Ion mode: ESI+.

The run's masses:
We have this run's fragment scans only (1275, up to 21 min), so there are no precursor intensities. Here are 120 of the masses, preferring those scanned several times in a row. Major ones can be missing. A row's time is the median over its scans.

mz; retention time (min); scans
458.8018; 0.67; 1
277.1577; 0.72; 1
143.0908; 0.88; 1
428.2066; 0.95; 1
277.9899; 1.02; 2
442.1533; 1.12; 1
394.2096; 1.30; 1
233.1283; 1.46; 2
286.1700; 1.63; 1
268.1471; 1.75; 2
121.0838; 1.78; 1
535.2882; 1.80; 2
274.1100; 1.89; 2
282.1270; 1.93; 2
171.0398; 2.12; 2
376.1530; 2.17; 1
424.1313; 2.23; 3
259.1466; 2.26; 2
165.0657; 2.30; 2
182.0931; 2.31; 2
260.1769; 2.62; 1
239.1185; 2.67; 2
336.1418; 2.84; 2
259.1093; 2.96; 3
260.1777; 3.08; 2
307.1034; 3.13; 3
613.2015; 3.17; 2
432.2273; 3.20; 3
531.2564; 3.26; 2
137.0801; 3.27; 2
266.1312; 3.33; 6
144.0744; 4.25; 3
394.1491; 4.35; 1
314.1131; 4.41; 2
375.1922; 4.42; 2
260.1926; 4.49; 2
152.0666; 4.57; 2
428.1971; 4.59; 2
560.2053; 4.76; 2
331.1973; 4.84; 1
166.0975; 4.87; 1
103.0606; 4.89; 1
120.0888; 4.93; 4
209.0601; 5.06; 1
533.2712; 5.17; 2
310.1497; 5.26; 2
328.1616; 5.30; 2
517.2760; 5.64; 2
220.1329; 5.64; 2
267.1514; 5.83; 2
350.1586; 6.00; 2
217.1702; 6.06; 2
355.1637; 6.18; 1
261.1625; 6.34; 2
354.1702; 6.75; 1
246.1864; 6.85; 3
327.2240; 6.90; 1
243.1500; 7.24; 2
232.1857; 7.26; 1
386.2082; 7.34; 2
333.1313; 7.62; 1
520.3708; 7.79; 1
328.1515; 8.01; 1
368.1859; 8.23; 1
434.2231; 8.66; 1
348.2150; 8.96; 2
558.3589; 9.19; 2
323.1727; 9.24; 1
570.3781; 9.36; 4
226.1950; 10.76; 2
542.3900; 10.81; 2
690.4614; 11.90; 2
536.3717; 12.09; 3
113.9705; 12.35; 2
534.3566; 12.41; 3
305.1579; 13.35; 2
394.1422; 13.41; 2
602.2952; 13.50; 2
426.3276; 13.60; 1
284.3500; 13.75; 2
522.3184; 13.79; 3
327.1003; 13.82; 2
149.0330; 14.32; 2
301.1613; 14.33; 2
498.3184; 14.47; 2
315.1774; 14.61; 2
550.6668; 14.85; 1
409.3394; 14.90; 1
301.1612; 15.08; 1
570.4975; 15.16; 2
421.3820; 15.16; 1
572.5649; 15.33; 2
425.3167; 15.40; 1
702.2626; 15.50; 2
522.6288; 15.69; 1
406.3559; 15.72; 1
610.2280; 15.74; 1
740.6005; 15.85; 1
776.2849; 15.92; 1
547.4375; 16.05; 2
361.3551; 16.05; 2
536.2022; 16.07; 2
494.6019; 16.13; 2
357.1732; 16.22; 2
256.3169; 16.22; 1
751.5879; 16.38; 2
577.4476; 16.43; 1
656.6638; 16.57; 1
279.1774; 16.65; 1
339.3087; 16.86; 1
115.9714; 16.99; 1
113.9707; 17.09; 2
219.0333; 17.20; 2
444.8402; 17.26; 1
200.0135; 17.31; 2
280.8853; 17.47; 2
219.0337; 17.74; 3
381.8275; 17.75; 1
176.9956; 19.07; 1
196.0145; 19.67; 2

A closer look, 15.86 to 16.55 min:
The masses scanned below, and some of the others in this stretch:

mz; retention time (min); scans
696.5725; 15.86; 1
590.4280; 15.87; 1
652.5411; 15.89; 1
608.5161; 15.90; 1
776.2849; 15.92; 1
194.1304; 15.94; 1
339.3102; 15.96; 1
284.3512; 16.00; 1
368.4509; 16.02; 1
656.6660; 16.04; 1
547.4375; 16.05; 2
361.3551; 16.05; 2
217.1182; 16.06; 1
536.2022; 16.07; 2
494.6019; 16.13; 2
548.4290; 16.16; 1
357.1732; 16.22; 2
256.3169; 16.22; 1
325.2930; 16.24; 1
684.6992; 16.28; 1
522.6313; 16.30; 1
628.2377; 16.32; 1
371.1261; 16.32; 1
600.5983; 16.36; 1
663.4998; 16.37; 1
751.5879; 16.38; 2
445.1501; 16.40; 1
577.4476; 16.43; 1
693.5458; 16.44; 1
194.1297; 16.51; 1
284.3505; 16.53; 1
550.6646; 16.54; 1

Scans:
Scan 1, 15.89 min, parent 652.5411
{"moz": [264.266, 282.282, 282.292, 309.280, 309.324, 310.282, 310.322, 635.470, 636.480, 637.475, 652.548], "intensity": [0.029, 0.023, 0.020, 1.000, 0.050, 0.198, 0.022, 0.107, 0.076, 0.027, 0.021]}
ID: Ion formula probably C35H74NO9+. Confidence 0.69.
Peak formulas, by exact mass:
m/z 309.280 C20H37O2+

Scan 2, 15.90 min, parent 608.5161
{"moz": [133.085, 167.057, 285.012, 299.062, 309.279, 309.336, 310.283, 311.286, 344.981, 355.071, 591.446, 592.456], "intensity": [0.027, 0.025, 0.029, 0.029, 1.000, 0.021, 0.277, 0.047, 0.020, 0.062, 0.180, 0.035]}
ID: Ranked ion formulas (unconfirmed): C33H70NO8+, score 0.17. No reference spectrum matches.

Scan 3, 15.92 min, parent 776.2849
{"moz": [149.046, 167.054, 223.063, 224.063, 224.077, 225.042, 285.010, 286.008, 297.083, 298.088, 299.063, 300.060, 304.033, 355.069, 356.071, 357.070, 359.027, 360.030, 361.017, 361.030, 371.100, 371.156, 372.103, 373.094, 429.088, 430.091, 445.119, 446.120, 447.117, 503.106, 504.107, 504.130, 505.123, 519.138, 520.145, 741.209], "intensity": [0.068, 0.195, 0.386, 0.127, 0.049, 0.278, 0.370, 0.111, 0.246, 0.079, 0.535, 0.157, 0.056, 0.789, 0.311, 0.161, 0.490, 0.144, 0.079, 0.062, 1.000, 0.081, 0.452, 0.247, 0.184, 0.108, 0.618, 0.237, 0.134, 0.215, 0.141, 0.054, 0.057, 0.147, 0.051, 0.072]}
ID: Reads as siloxane background ion. Confidence 0.95.

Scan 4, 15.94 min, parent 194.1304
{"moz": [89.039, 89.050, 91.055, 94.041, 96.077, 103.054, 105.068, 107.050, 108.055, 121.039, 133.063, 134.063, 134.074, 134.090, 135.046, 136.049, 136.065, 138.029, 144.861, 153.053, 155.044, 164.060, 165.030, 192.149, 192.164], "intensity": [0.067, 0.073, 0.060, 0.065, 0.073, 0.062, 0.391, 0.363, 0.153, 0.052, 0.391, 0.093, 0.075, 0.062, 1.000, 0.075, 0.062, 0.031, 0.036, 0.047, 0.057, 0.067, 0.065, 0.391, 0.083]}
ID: Ion formula probably C10H16N3O+. The call may need more than this one scan.

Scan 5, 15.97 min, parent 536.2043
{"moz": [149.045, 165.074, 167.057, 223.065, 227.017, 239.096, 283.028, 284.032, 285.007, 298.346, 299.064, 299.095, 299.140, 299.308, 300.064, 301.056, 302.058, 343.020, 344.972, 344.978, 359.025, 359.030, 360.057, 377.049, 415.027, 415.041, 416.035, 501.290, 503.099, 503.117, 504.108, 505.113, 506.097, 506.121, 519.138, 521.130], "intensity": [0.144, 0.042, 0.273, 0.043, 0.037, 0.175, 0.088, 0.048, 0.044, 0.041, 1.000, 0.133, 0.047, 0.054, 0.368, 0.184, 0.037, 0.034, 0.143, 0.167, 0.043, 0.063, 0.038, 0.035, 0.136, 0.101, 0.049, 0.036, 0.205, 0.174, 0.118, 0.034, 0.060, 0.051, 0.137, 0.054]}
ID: Reads as siloxane background ion. Confidence 0.95.

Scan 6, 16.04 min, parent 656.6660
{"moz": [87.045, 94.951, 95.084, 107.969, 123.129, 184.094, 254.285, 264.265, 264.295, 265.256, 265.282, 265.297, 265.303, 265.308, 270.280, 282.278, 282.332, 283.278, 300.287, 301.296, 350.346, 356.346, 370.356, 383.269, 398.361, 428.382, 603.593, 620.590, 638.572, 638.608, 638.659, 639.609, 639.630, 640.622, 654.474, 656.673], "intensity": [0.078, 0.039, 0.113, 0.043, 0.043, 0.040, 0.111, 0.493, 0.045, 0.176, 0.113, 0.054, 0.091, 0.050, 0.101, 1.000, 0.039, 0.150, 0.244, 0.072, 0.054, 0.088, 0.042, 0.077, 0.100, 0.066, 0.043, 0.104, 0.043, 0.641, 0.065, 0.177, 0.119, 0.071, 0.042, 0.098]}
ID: Losses from the precursor: NH3 to 639.630. Small ions: 87.045 C4H7O2+. Formula: undetermined. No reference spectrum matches.

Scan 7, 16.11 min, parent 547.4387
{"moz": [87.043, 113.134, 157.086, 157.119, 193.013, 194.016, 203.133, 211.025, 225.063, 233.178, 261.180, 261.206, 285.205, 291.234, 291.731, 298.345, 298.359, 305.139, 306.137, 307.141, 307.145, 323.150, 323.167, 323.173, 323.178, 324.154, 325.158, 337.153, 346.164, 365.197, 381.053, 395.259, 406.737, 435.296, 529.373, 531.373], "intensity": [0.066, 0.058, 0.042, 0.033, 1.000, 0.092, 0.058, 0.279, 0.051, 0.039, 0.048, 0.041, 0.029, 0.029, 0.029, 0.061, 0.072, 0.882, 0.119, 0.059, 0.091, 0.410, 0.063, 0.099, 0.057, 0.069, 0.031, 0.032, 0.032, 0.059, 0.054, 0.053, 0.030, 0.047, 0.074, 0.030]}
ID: Small ions: 113.134 C8H17+, 87.043 C4H7O2+. Formula: undetermined. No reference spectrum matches.

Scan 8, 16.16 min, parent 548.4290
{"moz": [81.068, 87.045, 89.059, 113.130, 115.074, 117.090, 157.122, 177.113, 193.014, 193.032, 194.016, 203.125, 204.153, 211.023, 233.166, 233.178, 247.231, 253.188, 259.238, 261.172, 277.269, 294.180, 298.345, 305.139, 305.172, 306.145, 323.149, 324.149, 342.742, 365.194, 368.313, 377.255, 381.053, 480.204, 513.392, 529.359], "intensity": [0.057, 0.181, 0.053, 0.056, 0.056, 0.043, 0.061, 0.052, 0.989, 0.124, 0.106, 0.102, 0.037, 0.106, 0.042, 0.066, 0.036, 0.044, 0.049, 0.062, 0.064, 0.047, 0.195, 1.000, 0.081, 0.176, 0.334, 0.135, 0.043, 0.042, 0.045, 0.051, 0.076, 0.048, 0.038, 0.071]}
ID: Small ions: 89.059 C4H9O2+, 87.045 C4H7O2+. Formula: undetermined. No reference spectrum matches.

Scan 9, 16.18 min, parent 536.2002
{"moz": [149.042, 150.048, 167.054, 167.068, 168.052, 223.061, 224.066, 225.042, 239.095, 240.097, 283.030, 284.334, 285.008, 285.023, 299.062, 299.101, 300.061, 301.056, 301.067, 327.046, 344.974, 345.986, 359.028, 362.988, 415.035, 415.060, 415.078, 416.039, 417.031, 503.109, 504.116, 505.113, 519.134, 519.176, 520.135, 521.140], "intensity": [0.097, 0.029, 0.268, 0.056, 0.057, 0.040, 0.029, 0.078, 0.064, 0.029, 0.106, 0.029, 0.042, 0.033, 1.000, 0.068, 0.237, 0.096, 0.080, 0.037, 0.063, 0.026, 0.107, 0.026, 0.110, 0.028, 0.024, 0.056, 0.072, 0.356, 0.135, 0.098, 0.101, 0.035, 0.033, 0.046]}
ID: Reads as siloxane background ion. Confidence 0.95.

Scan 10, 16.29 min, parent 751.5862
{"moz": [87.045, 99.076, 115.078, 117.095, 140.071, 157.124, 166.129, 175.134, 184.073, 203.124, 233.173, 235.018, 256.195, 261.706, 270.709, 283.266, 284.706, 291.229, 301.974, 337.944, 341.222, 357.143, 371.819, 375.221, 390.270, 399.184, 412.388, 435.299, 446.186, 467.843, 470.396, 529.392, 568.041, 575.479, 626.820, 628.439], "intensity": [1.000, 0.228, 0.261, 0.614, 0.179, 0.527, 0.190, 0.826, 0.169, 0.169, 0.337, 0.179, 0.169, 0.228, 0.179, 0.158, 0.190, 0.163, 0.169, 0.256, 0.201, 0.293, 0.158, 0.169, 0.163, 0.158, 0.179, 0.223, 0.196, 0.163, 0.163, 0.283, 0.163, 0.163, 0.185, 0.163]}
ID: Small ions: 157.124 C9H17O2+, 87.045 C4H7O2+. Formula: undetermined. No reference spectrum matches.

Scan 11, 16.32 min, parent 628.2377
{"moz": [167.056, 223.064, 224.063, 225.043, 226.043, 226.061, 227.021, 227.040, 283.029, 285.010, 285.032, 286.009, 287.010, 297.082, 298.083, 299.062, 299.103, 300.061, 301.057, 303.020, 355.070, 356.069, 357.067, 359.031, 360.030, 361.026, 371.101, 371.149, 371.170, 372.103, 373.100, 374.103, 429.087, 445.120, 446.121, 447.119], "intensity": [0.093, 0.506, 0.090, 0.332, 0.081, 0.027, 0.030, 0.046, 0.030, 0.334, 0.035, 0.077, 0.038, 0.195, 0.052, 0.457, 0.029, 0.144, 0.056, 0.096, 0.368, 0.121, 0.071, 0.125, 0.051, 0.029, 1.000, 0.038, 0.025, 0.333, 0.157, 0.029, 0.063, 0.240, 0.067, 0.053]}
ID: Reads as siloxane background ion. Confidence 0.95.

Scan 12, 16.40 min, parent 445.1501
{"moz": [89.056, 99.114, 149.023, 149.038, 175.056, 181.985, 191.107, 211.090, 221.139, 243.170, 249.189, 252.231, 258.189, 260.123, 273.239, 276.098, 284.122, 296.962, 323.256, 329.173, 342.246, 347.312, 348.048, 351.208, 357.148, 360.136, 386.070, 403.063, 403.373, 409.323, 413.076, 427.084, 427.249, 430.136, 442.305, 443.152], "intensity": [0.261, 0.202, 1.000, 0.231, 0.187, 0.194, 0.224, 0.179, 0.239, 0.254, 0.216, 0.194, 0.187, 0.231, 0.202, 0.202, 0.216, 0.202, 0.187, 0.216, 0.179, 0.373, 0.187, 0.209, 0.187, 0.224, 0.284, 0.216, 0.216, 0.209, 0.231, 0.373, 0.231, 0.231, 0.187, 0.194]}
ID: Losses from the precursor: C3H9N to 386.070. Formula: undetermined. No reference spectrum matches.

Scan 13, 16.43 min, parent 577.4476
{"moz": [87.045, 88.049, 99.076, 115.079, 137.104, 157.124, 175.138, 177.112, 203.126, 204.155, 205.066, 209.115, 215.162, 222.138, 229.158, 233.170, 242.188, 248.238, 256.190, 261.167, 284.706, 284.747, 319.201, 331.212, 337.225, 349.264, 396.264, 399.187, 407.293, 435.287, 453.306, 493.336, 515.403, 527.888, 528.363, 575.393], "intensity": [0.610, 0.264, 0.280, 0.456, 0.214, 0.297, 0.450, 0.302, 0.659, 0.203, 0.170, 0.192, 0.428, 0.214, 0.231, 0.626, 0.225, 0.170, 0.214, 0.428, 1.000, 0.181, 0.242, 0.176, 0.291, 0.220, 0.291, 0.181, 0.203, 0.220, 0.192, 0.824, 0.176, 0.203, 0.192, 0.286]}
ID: Small ions: 157.124 C9H17O2+, 87.045 C4H7O2+. Formula: undetermined. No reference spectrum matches.

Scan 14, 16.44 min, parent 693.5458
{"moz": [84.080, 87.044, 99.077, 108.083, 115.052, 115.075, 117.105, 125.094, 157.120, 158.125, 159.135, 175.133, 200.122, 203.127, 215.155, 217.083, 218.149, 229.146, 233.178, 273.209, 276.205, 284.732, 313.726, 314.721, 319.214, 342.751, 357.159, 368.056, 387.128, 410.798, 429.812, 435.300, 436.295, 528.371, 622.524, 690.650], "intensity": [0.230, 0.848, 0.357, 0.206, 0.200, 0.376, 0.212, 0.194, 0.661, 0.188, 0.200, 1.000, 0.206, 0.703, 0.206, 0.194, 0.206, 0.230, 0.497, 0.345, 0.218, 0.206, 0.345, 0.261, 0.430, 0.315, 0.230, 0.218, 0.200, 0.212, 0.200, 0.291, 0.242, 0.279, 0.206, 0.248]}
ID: Small ions: 87.044 C4H7O2+, 84.080 C5H10N+. Formula: undetermined. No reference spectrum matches.

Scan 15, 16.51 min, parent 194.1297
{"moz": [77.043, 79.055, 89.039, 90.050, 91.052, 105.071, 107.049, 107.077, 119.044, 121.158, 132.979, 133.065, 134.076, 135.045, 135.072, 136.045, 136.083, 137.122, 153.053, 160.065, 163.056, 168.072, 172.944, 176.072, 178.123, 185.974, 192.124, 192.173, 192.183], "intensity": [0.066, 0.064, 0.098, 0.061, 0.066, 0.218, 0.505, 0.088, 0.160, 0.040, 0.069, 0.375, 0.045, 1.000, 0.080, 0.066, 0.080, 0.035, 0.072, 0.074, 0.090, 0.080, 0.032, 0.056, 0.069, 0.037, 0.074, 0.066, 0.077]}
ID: Ion formula probably C10H16N3O+. This scan alone may not settle the call. Some main peaks are unassigned, so the spectrum may be mixed.

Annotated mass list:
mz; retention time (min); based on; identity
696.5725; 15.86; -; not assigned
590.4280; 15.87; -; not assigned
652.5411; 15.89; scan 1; tentatively C35H74NO9+
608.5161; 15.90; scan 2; not assigned
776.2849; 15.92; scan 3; probably a siloxane background ion
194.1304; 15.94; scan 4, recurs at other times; tentatively C10H16N3O+ (perhaps background, or a peak's tail)
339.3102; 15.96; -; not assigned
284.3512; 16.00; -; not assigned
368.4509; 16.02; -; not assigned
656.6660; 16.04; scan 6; not assigned
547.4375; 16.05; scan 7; not assigned
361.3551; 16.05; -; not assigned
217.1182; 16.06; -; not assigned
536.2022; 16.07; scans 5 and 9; probably a siloxane background ion
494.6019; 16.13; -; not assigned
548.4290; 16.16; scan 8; not assigned
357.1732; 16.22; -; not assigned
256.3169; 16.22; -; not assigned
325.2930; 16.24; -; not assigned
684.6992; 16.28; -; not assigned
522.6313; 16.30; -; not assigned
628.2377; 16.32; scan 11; probably a siloxane background ion
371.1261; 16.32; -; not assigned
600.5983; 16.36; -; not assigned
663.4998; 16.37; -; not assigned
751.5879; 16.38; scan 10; not assigned
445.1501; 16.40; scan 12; not assigned
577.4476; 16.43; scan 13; not assigned
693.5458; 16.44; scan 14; not assigned
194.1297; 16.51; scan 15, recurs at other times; tentatively C10H16N3O+ (the spectrum may be mixed) (perhaps background, or a peak's tail)
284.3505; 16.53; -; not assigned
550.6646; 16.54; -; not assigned